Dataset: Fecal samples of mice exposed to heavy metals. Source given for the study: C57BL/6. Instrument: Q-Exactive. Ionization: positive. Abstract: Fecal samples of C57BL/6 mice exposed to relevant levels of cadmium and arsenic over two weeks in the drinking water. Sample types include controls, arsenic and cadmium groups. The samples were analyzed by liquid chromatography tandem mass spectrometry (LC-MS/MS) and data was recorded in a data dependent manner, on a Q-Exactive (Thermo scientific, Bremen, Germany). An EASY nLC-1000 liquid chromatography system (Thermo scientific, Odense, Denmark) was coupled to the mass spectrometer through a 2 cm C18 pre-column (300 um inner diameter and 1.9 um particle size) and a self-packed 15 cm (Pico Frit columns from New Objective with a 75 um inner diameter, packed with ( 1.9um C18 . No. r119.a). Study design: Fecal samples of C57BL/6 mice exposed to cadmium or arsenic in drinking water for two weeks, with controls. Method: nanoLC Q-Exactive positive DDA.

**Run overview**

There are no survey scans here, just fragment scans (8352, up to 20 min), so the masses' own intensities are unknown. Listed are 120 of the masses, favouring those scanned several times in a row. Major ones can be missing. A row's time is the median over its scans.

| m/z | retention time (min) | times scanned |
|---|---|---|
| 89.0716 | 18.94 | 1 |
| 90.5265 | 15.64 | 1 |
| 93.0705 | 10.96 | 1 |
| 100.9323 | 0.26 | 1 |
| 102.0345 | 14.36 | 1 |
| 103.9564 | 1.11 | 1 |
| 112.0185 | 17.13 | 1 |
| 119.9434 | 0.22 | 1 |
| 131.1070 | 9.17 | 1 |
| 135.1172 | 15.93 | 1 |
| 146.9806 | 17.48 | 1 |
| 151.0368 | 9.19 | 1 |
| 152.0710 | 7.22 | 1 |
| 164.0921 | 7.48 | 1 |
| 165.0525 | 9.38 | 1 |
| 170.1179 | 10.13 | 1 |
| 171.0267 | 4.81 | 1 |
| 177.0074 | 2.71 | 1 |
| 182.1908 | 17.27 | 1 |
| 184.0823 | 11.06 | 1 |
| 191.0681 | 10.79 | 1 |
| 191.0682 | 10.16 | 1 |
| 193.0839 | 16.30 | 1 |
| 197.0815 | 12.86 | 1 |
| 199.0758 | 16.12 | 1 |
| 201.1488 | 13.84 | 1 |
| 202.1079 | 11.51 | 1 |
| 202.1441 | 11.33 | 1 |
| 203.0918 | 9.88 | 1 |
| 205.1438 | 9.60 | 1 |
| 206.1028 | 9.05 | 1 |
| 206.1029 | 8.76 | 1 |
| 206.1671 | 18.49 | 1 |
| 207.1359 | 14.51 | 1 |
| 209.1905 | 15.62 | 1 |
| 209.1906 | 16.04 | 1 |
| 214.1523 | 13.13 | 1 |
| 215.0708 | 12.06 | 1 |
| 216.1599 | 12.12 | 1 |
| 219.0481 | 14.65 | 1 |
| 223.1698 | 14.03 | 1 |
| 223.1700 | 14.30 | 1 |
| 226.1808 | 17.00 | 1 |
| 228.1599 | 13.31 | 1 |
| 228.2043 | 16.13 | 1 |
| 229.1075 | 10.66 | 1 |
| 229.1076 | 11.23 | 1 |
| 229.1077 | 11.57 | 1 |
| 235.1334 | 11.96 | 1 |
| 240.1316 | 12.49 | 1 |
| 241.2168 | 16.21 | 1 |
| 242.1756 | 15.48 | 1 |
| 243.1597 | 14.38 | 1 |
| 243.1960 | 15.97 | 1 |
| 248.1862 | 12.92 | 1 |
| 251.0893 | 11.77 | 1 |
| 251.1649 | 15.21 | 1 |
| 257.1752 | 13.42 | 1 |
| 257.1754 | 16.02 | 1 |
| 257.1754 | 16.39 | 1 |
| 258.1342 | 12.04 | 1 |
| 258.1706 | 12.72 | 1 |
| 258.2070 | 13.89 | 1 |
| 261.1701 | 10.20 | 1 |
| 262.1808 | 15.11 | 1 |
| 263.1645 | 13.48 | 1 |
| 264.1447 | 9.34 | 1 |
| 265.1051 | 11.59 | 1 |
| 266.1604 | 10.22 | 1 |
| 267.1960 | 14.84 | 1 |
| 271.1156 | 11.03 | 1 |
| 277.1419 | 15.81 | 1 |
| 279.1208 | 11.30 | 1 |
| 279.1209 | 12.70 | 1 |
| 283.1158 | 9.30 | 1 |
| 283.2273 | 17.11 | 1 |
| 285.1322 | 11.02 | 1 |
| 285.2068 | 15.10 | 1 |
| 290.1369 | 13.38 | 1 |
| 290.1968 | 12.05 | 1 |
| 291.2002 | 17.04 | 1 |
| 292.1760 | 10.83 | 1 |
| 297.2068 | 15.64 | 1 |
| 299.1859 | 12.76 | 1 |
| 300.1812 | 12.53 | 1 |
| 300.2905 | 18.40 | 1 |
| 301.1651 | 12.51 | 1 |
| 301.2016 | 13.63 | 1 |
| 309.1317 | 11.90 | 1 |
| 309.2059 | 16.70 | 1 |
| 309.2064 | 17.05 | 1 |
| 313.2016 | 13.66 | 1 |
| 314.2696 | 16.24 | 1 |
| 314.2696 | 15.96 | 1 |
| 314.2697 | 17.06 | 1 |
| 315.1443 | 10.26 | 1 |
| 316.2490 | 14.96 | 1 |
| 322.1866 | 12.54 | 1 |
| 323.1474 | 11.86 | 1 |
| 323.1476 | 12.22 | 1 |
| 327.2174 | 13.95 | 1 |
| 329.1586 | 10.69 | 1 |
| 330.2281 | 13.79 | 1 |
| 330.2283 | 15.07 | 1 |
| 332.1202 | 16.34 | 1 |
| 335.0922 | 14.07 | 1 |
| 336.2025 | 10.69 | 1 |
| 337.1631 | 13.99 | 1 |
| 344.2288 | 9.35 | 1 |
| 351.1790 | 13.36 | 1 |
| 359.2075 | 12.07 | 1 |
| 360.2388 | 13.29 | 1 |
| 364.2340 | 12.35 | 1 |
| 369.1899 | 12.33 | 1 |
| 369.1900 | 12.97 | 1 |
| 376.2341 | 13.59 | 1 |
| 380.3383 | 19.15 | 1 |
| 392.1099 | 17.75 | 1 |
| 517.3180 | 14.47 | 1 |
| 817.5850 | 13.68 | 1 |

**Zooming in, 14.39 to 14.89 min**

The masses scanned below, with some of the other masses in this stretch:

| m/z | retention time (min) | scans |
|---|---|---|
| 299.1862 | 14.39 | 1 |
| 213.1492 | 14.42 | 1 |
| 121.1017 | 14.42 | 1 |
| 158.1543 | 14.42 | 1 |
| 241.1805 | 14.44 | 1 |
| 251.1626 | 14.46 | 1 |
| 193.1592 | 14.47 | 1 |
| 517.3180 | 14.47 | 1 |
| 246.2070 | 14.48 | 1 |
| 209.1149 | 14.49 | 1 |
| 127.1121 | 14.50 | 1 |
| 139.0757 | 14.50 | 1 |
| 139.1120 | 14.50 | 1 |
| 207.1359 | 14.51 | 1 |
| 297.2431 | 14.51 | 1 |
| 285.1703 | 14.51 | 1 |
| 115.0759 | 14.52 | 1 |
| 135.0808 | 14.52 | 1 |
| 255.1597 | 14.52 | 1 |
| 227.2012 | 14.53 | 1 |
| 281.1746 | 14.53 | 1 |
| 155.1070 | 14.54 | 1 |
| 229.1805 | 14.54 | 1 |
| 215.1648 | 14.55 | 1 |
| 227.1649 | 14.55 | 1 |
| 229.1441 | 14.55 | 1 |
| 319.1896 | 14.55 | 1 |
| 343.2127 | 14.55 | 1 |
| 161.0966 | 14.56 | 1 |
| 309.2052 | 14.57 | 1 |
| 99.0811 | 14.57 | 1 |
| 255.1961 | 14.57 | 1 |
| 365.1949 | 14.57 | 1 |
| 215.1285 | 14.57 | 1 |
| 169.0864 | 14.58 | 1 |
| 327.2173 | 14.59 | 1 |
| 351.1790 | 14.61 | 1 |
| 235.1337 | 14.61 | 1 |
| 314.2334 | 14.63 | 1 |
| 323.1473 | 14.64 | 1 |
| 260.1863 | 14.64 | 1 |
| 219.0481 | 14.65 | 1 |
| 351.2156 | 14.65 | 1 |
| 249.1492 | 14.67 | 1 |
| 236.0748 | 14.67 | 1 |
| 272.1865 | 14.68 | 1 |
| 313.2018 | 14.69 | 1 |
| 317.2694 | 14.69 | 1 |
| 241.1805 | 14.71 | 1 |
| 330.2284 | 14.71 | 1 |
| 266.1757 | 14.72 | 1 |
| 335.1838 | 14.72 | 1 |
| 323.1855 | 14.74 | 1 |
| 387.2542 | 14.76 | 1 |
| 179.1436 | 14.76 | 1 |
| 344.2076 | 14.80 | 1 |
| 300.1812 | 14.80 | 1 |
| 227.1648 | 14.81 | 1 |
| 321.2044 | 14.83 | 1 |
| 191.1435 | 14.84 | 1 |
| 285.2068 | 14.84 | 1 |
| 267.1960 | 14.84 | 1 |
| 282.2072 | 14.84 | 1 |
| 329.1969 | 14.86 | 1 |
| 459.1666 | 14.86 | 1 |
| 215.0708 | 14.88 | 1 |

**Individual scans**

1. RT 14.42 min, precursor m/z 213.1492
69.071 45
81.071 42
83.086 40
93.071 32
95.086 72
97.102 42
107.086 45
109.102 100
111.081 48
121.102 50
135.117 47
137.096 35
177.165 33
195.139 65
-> Ion formula C12H21O3+; adduct and structure open.
Annotated peaks:
  69.071 C5H9+ (C7H12O3 lost)
  81.071 C6H9+ (C6H12O3 lost)
  83.086 C6H11+ (C6H10O3 lost)
  93.071 C7H9+ (C5H12O3 lost)
  95.086 C7H11+ (C5H10O3 lost)
  97.102 C7H13+ (C5H8O3 lost)
  107.086 C8H11+ (C4H10O3 lost)
  109.102 C8H13+ (C4H8O3 lost)
  111.081 C7H11O+ (C5H10O2 lost)
  121.102 C9H13+ (C3H8O3 lost)
  135.117 C10H15+ (C2H6O3 lost)
  137.096 C9H13O+ (C3H8O2 lost)
  195.139 C12H19O2+ (H2O lost)

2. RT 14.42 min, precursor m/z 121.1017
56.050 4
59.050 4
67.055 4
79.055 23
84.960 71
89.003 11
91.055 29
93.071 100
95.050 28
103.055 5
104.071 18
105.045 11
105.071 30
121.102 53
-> Ion formula C9H13+; adduct and structure open.
Annotated peaks:
  67.055 C5H7+ (C4H6 lost)
  79.055 C6H7+ (C3H6 lost)
  91.055 C7H7+ (C2H6 lost)
  93.071 C7H9+ (C2H4 lost)
  105.071 C8H9+ (CH4 lost)
  121.102 precursor
Chance of each structure for C9H14O [M+H-H2O]+:
  0.06 2-methylocta-3,5,7-trien-2-ol, C=CC=CC=CC(C)(C)O
  0.06 nona-3,5,7-trien-2-ol, CC=CC=CC=CC(C)O
  0.04 2,6-dimethylhept-5-en-3-yn-2-ol, CC(C)=CC#CC(C)(C)O
  0.84 other

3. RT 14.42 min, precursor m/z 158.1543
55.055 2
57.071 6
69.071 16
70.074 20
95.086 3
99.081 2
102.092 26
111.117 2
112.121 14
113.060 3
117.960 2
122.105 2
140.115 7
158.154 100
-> Ion C9H20NO+, likely [M+H]+ of C9H19NO; structure open.
Annotated peaks:
  55.055 C4H7+ (C5H13NO lost)
  57.071 C4H9+ (C5H11NO lost)
  69.071 C5H9+ (C4H11NO lost)
  95.086 C7H11+
  99.081 C6H11O+ (C3H9N lost)
  102.092 C5H12NO+ (C4H8 lost)
  111.117 C8H15+ (CH5NO lost)
  158.154 precursor

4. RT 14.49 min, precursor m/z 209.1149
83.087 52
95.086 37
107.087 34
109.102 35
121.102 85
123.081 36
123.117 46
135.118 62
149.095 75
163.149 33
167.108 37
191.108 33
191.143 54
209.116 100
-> Tentative composition C10H18NaO3+. This spectrum alone may not be enough to confirm it.
Annotated peaks:
  83.087 C6H11+ (C4H7NaO3 lost)
  95.086 C7H11+ (C3H7NaO3 lost)
  107.087 C8H11+
  109.102 C8H13+ (C2H5NaO3 lost)
  121.102 C9H13+
  123.117 C9H15+ (CH3NaO3 lost)
  135.118 C10H15+
  149.095 C8H14NaO+ (C2H4O2 lost)
  167.108 C10H15O2+
  209.116 precursor

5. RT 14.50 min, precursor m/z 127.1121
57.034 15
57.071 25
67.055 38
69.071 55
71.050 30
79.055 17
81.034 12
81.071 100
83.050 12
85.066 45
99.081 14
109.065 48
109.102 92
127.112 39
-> Ion formula C8H15O+; adduct and structure open.
Annotated peaks:
  57.034 C3H5O+ (C5H10 lost)
  57.071 C4H9+ (C4H6O lost)
  67.055 C5H7+ (C3H8O lost)
  69.071 C5H9+ (C3H6O lost)
  71.050 C4H7O+ (C4H8 lost)
  79.055 C6H7+
  81.071 C6H9+ (C2H6O lost)
  83.050 C5H7O+ (C3H8 lost)
  85.066 C5H9O+ (C3H6 lost)
  99.081 C6H11O+ (C2H4 lost)
  109.102 C8H13+ (H2O lost)
  127.112 precursor

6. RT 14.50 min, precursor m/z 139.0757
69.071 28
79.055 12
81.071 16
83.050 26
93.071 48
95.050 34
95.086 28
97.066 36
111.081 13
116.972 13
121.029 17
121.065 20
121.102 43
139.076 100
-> Ion C8H11O2+, likely [M+H]+ of C8H10O2; structure open.
Annotated peaks:
  69.071 C5H9+ (C3H2O2 lost)
  79.055 C6H7+ (C2H4O2 lost)
  81.071 C6H9+ (C2H2O2 lost)
  83.050 C5H7O+ (C3H4O lost)
  93.071 C7H9+ (CH2O2 lost)
  95.050 C6H7O+ (C2H4O lost)
  95.086 C7H11+ (CO2 lost)
  97.066 C6H9O+ (C2H2O lost)
  111.081 C7H11O+ (CO lost)
  121.065 C8H9O+ (H2O lost)
  139.076 precursor

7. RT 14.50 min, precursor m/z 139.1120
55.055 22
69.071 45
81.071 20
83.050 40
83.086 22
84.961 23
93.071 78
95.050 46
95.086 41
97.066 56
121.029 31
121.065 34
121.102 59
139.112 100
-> Ion formula C9H15O+; adduct and structure open.
Annotated peaks:
  55.055 C4H7+ (C5H8O lost)
  69.071 C5H9+ (C4H6O lost)
  81.071 C6H9+ (C3H6O lost)
  83.050 C5H7O+ (C4H8 lost)
  83.086 C6H11+ (C3H4O lost)
  93.071 C7H9+ (C2H6O lost)
  95.050 C6H7O+ (C3H8 lost)
  95.086 C7H11+ (C2H4O lost)
  97.066 C6H9O+ (C3H6 lost)
  121.102 C9H13+ (H2O lost)
  139.112 precursor

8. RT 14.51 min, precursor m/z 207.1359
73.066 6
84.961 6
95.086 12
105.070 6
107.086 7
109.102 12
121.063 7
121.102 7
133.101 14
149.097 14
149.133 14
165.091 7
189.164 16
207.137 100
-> By mass alone: 133.101 C10H13+, 109.102 C8H13+, 95.086 C7H11+, 73.066 C4H9O+.

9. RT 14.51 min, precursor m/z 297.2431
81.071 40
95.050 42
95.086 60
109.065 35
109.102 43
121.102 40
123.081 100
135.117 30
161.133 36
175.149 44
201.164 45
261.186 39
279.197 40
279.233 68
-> Ion formula C18H33O3+; adduct and structure open.
Annotated peaks:
  81.071 C6H9+
  95.050 C6H7O+
  95.086 C7H11+
  109.065 C7H9O+ (C11H24O2 lost)
  109.102 C8H13+ (C10H20O3 lost)
  121.102 C9H13+ (C9H20O3 lost)
  135.117 C10H15+ (C8H18O3 lost)
  161.133 C12H17+
  201.164 C15H21+
  279.233 C18H31O2+ (H2O lost)

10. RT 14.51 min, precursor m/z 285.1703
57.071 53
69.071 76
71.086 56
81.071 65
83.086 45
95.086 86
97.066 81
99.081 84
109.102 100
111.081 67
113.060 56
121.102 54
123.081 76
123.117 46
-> Ion formula C15H25O5+; adduct and structure open.
Annotated peaks:
  57.071 C4H9+
  69.071 C5H9+
  71.086 C5H11+
  81.071 C6H9+
  83.086 C6H11+
  95.086 C7H11+ (C8H14O5 lost)
  97.066 C6H9O+ (C9H16O4 lost)
  99.081 C6H11O+ (C9H14O4 lost)
  109.102 C8H13+ (C7H12O5 lost)
  111.081 C7H11O+ (C8H14O4 lost)
  113.060 C6H9O2+ (C9H16O3 lost)
  121.102 C9H13+ (C6H12O5 lost)
  123.117 C9H15+ (C6H10O5 lost)

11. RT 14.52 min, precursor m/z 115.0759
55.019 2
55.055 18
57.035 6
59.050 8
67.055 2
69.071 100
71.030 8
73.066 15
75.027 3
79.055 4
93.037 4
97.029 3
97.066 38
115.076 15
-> Ion formula C6H11O2+; adduct and structure open. Class: Lactones.
Annotated peaks:
  55.055 C4H7+ (C2H4O2 lost)
  57.035 C3H5O+ (C3H6O lost)
  59.050 C3H7O+ (C3H4O lost)
  69.071 C5H9+ (CH2O2 lost)
  73.066 C4H9O+ (C2H2O lost)
  79.055 C6H7+ (2 H2O lost)
  97.066 C6H9O+ (H2O lost)
  115.076 precursor

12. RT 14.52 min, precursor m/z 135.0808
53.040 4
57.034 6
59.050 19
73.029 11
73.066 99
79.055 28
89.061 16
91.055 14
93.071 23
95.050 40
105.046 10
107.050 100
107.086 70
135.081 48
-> Ion formula C9H11O+; adduct and structure open.
Annotated peaks:
  57.034 C3H5O+ (C6H6 lost)
  59.050 C3H7O+ (C6H4 lost)
  79.055 C6H7+ (C3H4O lost)
  91.055 C7H7+ (C2H4O lost)
  93.071 C7H9+ (C2H2O lost)
  95.050 C6H7O+ (C3H4 lost)
  107.050 C7H7O+ (C2H4 lost)
  107.086 C8H11+ (CO lost)
  135.081 precursor

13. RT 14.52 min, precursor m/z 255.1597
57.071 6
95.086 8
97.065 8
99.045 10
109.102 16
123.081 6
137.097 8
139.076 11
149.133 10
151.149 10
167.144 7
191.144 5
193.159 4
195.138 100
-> Ion formula C14H23O4+; adduct and structure open.
Annotated peaks:
  57.071 C4H9+ (C10H14O4 lost)
  95.086 C7H11+ (C7H12O4 lost)
  97.065 C6H9O+ (C8H14O3 lost)
  99.045 C5H7O2+ (C9H16O2 lost)
  109.102 C8H13+ (C6H10O4 lost)
  137.097 C9H13O+ (C5H10O3 lost)
  139.076 C8H11O2+ (C6H12O2 lost)
  149.133 C11H17+ (C3H6O4 lost)
  151.149 C11H19+ (C3H4O4 lost)
  167.144 C11H19O+ (C3H4O3 lost)
  191.144 C13H19O+ (CH2O2 + H2O lost)
  193.159 C13H21O+ (CH2O3 lost)
  195.138 C12H19O2+ (C2H4O2 lost)

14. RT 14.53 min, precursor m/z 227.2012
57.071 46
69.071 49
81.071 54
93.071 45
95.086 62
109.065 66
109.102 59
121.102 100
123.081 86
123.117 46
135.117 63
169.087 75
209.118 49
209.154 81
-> Ion C14H27O2+, likely [M+H]+ of C14H26O2; structure open. Class: Fatty Acyls.
Annotated peaks:
  57.071 C4H9+ (C10H18O2 lost)
  69.071 C5H9+ (C9H18O2 lost)
  81.071 C6H9+ (C8H18O2 lost)
  93.071 C7H9+
  95.086 C7H11+ (C7H16O2 lost)
  109.065 C7H9O+
  109.102 C8H13+ (C6H14O2 lost)
  121.102 C9H13+
  123.117 C9H15+ (C5H12O2 lost)

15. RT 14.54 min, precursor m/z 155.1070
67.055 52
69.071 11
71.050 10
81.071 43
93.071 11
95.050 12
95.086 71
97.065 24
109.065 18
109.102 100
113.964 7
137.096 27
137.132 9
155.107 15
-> Ion formula C9H15O2+; adduct and structure open.
Annotated peaks:
  67.055 C5H7+ (C4H8O2 lost)
  69.071 C5H9+ (C4H6O2 lost)
  71.050 C4H7O+ (C5H8O lost)
  81.071 C6H9+ (C3H6O2 lost)
  93.071 C7H9+ (C2H6O2 lost)
  95.050 C6H7O+ (C3H8O lost)
  95.086 C7H11+ (C2H4O2 lost)
  97.065 C6H9O+ (C3H6O lost)
  109.065 C7H9O+ (C2H6O lost)
  109.102 C8H13+ (CH2O2 lost)
  137.096 C9H13O+ (H2O lost)
  155.107 precursor

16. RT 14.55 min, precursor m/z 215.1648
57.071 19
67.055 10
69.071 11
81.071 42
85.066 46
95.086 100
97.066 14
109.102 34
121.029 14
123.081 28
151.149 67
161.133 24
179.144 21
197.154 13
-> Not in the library, but it fragments like 3-Hydroxydecanoic acid (CCCCCCCC(O)CC(=O)O) offset by +26.0157 = +C2H2. Likely C12H22O3, observed as [M+H]+. The scaffold is a hypothesis.
Annotated peaks:
  57.071 C4H9+ (C8H14O3 lost)
  67.055 C5H7+ (C7H16O3 lost)
  69.071 C5H9+ (C7H14O3 lost)
  81.071 C6H9+ (C6H14O3 lost)
  85.066 C5H9O+ (C7H14O2 lost)
  95.086 C7H11+ (C5H12O3 lost)
  97.066 C6H9O+ (C6H14O2 lost)
  109.102 C8H13+ (C4H10O3 lost)
  161.133 C12H17+ (3 H2O lost)
  179.144 C12H19O+ (2 H2O lost)

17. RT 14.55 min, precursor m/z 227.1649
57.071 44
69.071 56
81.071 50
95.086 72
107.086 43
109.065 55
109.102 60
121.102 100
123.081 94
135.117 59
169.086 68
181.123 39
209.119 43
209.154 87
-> Ion C13H23O3+, likely [M+H]+ of C13H22O3; structure open.
Annotated peaks:
  57.071 C4H9+ (C9H14O3 lost)
  69.071 C5H9+ (C8H14O3 lost)
  81.071 C6H9+ (C7H14O3 lost)
  95.086 C7H11+ (C6H12O3 lost)
  107.086 C8H11+ (C5H12O3 lost)
  109.065 C7H9O+ (C6H14O2 lost)
  109.102 C8H13+ (C5H10O3 lost)
  121.102 C9H13+ (C4H10O3 lost)
  135.117 C10H15+ (C3H8O3 lost)
  169.086 C9H13O3+ (C4H10 lost)
  181.123 C11H17O2+ (C2H6O lost)
  209.154 C13H21O2+ (H2O lost)

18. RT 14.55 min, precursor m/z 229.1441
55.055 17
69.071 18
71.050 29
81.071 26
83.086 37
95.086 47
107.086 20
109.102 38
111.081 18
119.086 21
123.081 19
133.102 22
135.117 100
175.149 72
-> Ion C12H21O4+, likely [M+H]+ of C12H20O4; structure open.
Annotated peaks:
  55.055 C4H7+ (C8H14O4 lost)
  69.071 C5H9+ (C7H12O4 lost)
  71.050 C4H7O+ (C8H14O3 lost)
  81.071 C6H9+ (C6H12O4 lost)
  83.086 C6H11+ (C6H10O4 lost)
  95.086 C7H11+ (C5H10O4 lost)
  107.086 C8H11+ (C4H10O4 lost)
  109.102 C8H13+ (C4H8O4 lost)
  111.081 C7H11O+ (C5H10O3 lost)
  119.086 C9H11+
  133.102 C10H13+
  135.117 C10H15+ (C2H6O4 lost)

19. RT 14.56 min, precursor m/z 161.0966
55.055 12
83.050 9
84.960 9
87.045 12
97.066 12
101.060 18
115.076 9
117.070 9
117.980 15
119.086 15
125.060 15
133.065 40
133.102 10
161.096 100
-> Ion formula C11H13O+; adduct and structure open.
Annotated peaks:
  55.055 C4H7+ (C7H6O lost)
  83.050 C5H7O+ (C6H6 lost)
  97.066 C6H9O+ (C5H4 lost)
  117.070 C9H9+ (C2H4O lost)
  119.086 C9H11+ (C2H2O lost)
  133.065 C9H9O+ (C2H4 lost)
  133.102 C10H13+ (CO lost)
  161.096 precursor
Chance of each structure for C11H14O2 [M+H-H2O]+:
  0.11 3-(4-ethylphenyl)propanoic Acid, CCc1ccc(CCC(=O)O)cc1
  0.04 Ethyl 3-phenylpropionate, CCOC(=O)CCc1ccccc1
  0.85 other

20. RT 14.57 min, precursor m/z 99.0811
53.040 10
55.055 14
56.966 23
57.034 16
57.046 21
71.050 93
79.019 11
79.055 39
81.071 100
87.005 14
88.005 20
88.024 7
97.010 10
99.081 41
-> Ion formula C6H11O+; adduct and structure open.
Annotated peaks:
  53.040 C4H5+ (C2H6O lost)
  55.055 C4H7+ (C2H4O lost)
  57.034 C3H5O+ (C3H6 lost)
  71.050 C4H7O+ (C2H4 lost)
  81.071 C6H9+ (H2O lost)
  99.081 precursor

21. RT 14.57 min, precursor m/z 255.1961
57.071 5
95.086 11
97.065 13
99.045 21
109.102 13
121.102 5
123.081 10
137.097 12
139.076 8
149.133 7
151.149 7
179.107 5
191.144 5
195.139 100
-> Ion formula C15H27O3+; adduct and structure open.
Annotated peaks:
  57.071 C4H9+ (C11H18O3 lost)
  95.086 C7H11+ (C8H16O3 lost)
  97.065 C6H9O+ (C9H18O2 lost)
  99.045 C5H7O2+ (C10H20O lost)
  109.102 C8H13+ (C7H14O3 lost)
  121.102 C9H13+ (C6H14O3 lost)
  137.097 C9H13O+ (C6H14O2 lost)
  139.076 C8H11O2+ (C7H16O lost)
  149.133 C11H17+ (C4H10O3 lost)
  151.149 C11H19+ (C4H8O3 lost)
  191.144 C13H19O+
  195.139 C12H19O2+ (C3H8O lost)

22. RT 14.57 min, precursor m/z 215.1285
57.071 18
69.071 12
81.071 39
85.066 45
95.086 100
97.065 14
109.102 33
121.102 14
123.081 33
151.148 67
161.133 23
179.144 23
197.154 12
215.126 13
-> Ion C11H19O4+, likely [M+H]+ of C11H18O4; structure open.
Annotated peaks:
  57.071 C4H9+ (C7H10O4 lost)
  69.071 C5H9+ (C6H10O4 lost)
  81.071 C6H9+ (C5H10O4 lost)
  85.066 C5H9O+ (C6H10O3 lost)
  95.086 C7H11+ (C4H8O4 lost)
  97.065 C6H9O+ (C5H10O3 lost)
  109.102 C8H13+ (C3H6O4 lost)
  121.102 C9H13+ (C2H6O4 lost)

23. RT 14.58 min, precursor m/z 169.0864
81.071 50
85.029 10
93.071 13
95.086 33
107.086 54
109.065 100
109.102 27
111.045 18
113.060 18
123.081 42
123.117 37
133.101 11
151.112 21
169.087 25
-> Ion formula C9H13O3+; adduct and structure open.
Annotated peaks:
  81.071 C6H9+ (C3H4O3 lost)
  85.029 C4H5O2+ (C5H8O lost)
  93.071 C7H9+ (C2H4O3 lost)
  95.086 C7H11+ (C2H2O3 lost)
  107.086 C8H11+ (CH2O3 lost)
  109.065 C7H9O+ (C2H4O2 lost)
  111.045 C6H7O2+ (C3H6O lost)
  113.060 C6H9O2+ (C3H4O lost)
  169.087 precursor

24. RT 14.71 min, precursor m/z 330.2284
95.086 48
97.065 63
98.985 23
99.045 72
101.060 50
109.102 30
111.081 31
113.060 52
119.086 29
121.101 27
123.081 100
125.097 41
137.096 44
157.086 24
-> Ion C17H32NO5+, likely [M+NH4]+ of C17H28O5; structure open.
Annotated peaks:
  95.086 C7H11+
  97.065 C6H9O+
  99.045 C5H7O2+
  101.060 C5H9O2+
  109.102 C8H13+
  111.081 C7H11O+
  113.060 C6H9O2+
  119.086 C9H11+
  121.101 C9H13+
  125.097 C8H13O+
  137.096 C9H13O+ (C8H19NO4 lost)
  157.086 C8H13O3+ (C9H19NO2 lost)

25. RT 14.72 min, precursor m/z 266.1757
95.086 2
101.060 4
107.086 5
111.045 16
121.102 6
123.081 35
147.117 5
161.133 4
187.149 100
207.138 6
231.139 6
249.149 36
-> Tentative composition C15H24NO3+. Another ion of the same compound would help confirm this.
Annotated peaks:
  101.060 C5H9O2+ (C10H15NO lost)
  107.086 C8H11+ (C7H13NO3 lost)
  111.045 C6H7O2+ (C9H17NO lost)
  121.102 C9H13+ (C6H11NO3 lost)
  147.117 C11H15+ (C4H9NO3 lost)
  161.133 C12H17+ (C3H7NO3 lost)
  187.149 C14H19+ (CH5NO3 lost)
  207.138 C13H19O2+ (C2H5NO lost)
  231.139 C15H19O2+ (H2O + NH3 lost)
  249.149 C15H21O3+ (NH3 lost)

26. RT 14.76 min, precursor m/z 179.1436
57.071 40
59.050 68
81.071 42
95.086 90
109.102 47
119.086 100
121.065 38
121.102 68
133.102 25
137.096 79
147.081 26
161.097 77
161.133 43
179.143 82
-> Ion formula C12H19O+; adduct and structure open.
Annotated peaks:
  57.071 C4H9+ (C8H10O lost)
  59.050 C3H7O+ (C9H12 lost)
  81.071 C6H9+ (C6H10O lost)
  95.086 C7H11+ (C5H8O lost)
  109.102 C8H13+ (C4H6O lost)
  119.086 C9H11+ (C3H8O lost)
  121.065 C8H9O+ (C4H10 lost)
  121.102 C9H13+ (C3H6O lost)
  133.102 C10H13+ (C2H6O lost)
  137.096 C9H13O+ (C3H6 lost)
  161.133 C12H17+ (H2O lost)
  179.143 precursor

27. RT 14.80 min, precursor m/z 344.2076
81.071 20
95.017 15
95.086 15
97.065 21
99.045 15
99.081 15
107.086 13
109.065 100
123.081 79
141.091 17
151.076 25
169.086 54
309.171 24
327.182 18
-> Ion C17H30NO6+, likely [M+NH4]+ of C17H26O6; structure open.
Annotated peaks:
  81.071 C6H9+
  95.086 C7H11+
  97.065 C6H9O+
  99.045 C5H7O2+
  99.081 C6H11O+
  107.086 C8H11+
  109.065 C7H9O+
  141.091 C8H13O2+
  151.076 C9H11O2+ (C8H19NO4 lost)
  169.086 C9H13O3+ (C8H17NO3 lost)
  309.171 C17H25O5+ (H2O + NH3 lost)
  327.182 C17H27O6+ (NH3 lost)

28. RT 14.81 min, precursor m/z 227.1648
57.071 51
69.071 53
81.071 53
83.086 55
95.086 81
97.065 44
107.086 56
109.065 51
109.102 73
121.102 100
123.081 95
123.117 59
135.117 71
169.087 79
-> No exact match. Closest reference: 5-Dodecanolide, CCCCCCCC1CCCC(=O)O1 ([M+H]+ 199.1693), shifted by +27.9949 (+CO). That gives C13H22O3 ([M+H]+). The link is tentative.
Annotated peaks:
  57.071 C4H9+ (C9H14O3 lost)
  69.071 C5H9+ (C8H14O3 lost)
  81.071 C6H9+ (C7H14O3 lost)
  83.086 C6H11+ (C7H12O3 lost)
  95.086 C7H11+ (C6H12O3 lost)
  97.065 C6H9O+ (C7H14O2 lost)
  107.086 C8H11+ (C5H12O3 lost)
  109.065 C7H9O+ (C6H14O2 lost)
  109.102 C8H13+ (C5H10O3 lost)
  121.102 C9H13+ (C4H10O3 lost)
  123.117 C9H15+ (C4H8O3 lost)
  135.117 C10H15+ (C3H8O3 lost)
  169.087 C9H13O3+ (C4H10 lost)

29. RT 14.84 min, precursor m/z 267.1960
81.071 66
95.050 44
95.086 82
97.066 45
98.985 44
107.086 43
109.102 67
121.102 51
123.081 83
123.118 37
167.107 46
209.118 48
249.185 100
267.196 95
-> Ion formula C16H27O3+; adduct and structure open.
Annotated peaks:
  81.071 C6H9+ (C10H18O3 lost)
  95.050 C6H7O+ (C10H20O2 lost)
  95.086 C7H11+ (C9H16O3 lost)
  97.066 C6H9O+ (C10H18O2 lost)
  107.086 C8H11+ (C8H16O3 lost)
  109.102 C8H13+ (C8H14O3 lost)
  121.102 C9H13+ (C7H14O3 lost)
  123.118 C9H15+ (C7H12O3 lost)
  209.118 C12H17O3+ (C4H10 lost)
  249.185 C16H25O2+ (H2O lost)
  267.196 precursor

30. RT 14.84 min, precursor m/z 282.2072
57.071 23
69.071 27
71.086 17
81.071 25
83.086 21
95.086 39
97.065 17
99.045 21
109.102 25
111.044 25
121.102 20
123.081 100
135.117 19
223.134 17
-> Tentative composition C16H28NO3+.
Annotated peaks:
  57.071 C4H9+
  69.071 C5H9+
  71.086 C5H11+
  81.071 C6H9+
  83.086 C6H11+ (C10H17NO3 lost)
  95.086 C7H11+ (C9H17NO3 lost)
  97.065 C6H9O+ (C10H19NO2 lost)
  99.045 C5H7O2+ (C11H21NO lost)
  109.102 C8H13+ (C8H15NO3 lost)
  111.044 C6H7O2+ (C10H21NO lost)
  121.102 C9H13+ (C7H15NO3 lost)
  135.117 C10H15+ (C6H13NO3 lost)
  223.134 C13H19O3+ (C3H9N lost)

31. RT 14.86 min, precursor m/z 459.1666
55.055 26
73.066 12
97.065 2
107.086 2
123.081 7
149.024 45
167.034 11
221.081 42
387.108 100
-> Ion C24H27O9+, likely [M+H]+ of C24H26O9; structure open.
Annotated peaks:
  55.055 C4H7+
  73.066 C4H9O+
  149.024 C8H5O3+
  167.034 C8H7O4+
  221.081 C12H13O4+
  387.108 C20H19O8+ (C4H8O lost)
Chance of each structure for C24H26O9 [M+H]+:
  0.40 O=C(O)c1ccc(C(=O)OCCCCOC(=O)c2ccc(C(=O)OCCCCO)cc2)cc1
  0.05 CC(C)(CO)OC(=O)c1ccc(C(=O)OCC(C)(C)OC(=O)c2ccc(C(=O)O)cc2)cc1
  0.55 other

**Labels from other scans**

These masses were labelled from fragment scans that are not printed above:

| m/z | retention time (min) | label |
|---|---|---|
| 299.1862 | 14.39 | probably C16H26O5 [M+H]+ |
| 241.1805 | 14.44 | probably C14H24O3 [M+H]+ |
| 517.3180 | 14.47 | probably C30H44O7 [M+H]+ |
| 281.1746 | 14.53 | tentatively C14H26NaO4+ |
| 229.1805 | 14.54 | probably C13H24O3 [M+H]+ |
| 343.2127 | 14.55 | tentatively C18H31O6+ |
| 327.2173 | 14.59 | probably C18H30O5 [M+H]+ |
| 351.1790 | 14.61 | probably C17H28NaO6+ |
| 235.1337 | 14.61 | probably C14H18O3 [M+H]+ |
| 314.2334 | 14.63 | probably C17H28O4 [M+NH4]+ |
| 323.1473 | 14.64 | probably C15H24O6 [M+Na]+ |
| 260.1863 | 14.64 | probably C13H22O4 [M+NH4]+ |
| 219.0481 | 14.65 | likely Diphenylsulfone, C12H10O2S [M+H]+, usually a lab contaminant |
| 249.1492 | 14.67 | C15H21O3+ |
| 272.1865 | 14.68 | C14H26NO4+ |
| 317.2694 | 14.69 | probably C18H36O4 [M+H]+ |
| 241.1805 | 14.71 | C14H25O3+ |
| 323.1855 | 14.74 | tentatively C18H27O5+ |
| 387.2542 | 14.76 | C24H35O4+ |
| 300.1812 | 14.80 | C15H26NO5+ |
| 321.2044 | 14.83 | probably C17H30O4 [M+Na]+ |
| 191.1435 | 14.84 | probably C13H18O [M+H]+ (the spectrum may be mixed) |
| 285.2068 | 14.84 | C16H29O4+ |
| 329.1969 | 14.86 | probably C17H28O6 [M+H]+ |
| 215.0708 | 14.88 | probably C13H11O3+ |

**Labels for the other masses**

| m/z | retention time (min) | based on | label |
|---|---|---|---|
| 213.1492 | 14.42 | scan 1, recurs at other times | C12H21O3+ (perhaps background, or a peak's tail) |
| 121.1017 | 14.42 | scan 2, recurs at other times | C9H13+ (perhaps background, or a peak's tail) |
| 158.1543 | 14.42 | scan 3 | probably C9H19NO [M+H]+ |
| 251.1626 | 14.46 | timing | probably [M+Na]+ of the molecule that gives 229.1805 (C13H24O3) |
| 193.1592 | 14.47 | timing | probably [M+H-2H2O]+ of the molecule that gives 229.1805 (C13H24O3) |
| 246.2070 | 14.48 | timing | probably [M+NH4]+ of the molecule that gives 229.1805 (C13H24O3) |
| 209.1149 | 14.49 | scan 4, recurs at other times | tentatively C10H18NaO3+ (perhaps background, or a peak's tail) |
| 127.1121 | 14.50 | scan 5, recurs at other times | C8H15O+ (perhaps background, or a peak's tail) |
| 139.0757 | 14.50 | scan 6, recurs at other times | probably C8H10O2 [M+H]+ (perhaps background, or a peak's tail) |
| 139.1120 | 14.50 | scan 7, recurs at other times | C9H15O+ (perhaps background, or a peak's tail) |
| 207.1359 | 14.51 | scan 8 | not assigned |
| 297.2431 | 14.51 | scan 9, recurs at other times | C18H33O3+ (perhaps background, or a peak's tail) |
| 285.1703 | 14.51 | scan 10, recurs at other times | C15H25O5+ (perhaps background, or a peak's tail) |
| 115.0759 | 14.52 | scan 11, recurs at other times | C6H11O2+ (perhaps background, or a peak's tail) |
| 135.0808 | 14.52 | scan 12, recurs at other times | C9H11O+ (perhaps background, or a peak's tail) |
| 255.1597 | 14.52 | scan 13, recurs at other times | C14H23O4+ (perhaps background, or a peak's tail) |
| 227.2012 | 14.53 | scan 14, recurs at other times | probably C14H26O2 [M+H]+ (perhaps background, or a peak's tail) |
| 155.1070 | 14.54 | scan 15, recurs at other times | C9H15O2+ (perhaps background, or a peak's tail) |
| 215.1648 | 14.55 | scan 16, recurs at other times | probably C12H22O3 [M+H]+ (perhaps background, or a peak's tail) |
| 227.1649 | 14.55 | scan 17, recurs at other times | probably C13H22O3 [M+H]+ (perhaps background, or a peak's tail) |
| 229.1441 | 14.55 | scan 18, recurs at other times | probably C12H20O4 [M+H]+ (perhaps background, or a peak's tail) |
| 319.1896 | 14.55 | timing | probably [M+Na]+ of the molecule that gives 314.2334 (C17H28O4) |
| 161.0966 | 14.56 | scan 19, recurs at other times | C11H13O+ (perhaps background, or a peak's tail) |
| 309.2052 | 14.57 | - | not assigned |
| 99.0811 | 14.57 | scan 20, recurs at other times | C6H11O+ (perhaps background, or a peak's tail) |
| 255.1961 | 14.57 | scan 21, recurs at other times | C15H27O3+ (perhaps background, or a peak's tail) |
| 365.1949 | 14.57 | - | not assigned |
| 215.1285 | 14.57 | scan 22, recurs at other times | probably C11H18O4 [M+H]+ (perhaps background, or a peak's tail) |
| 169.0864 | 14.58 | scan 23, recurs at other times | C9H13O3+ (perhaps background, or a peak's tail) |
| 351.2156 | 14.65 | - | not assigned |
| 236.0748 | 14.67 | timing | probably [M+NH4]+ of the molecule that gives 219.0481 (likely Diphenylsulfone), usually a lab contaminant |
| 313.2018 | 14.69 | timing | probably [M+H]+ of the molecule that gives 330.2284 (C17H28O5) |
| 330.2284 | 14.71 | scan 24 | probably C17H28O5 [M+NH4]+ |
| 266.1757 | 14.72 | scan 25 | tentatively C15H24NO3+ |
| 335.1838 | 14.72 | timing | probably [M+Na]+ of the molecule that gives 330.2284 (C17H28O5) |
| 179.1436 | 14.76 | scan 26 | C12H19O+ |
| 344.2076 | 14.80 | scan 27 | probably C17H26O6 [M+NH4]+ |
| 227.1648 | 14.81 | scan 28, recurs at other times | probably C13H22O3 [M+H]+ (perhaps background, or a peak's tail) |
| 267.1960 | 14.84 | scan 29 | C16H27O3+ |
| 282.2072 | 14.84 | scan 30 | tentatively C16H28NO3+ |
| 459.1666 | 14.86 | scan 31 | probably C24H26O9 [M+H]+ |

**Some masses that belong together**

- At 14.54 min, 4 masses probably come from one molecule, C13H24O3: 229.1805 [M+H]+, 251.1626 [M+Na]+, 246.2070 [M+NH4]+ and 193.1592 [M+H-2H2O]+.
- At 14.63 min, 2 masses probably come from one molecule, C17H28O4: 314.2334 [M+NH4]+ and 319.1896 [M+Na]+.
- At 14.65 min, 2 masses probably come from one molecule, likely Diphenylsulfone (C12H10O2S), usually a lab contaminant: 219.0481 [M+H]+ and 236.0748 [M+NH4]+.
- At 14.71 min, 3 masses probably come from one molecule, C17H28O5: 330.2284 [M+NH4]+, 313.2018 [M+H]+ and 335.1838 [M+Na]+.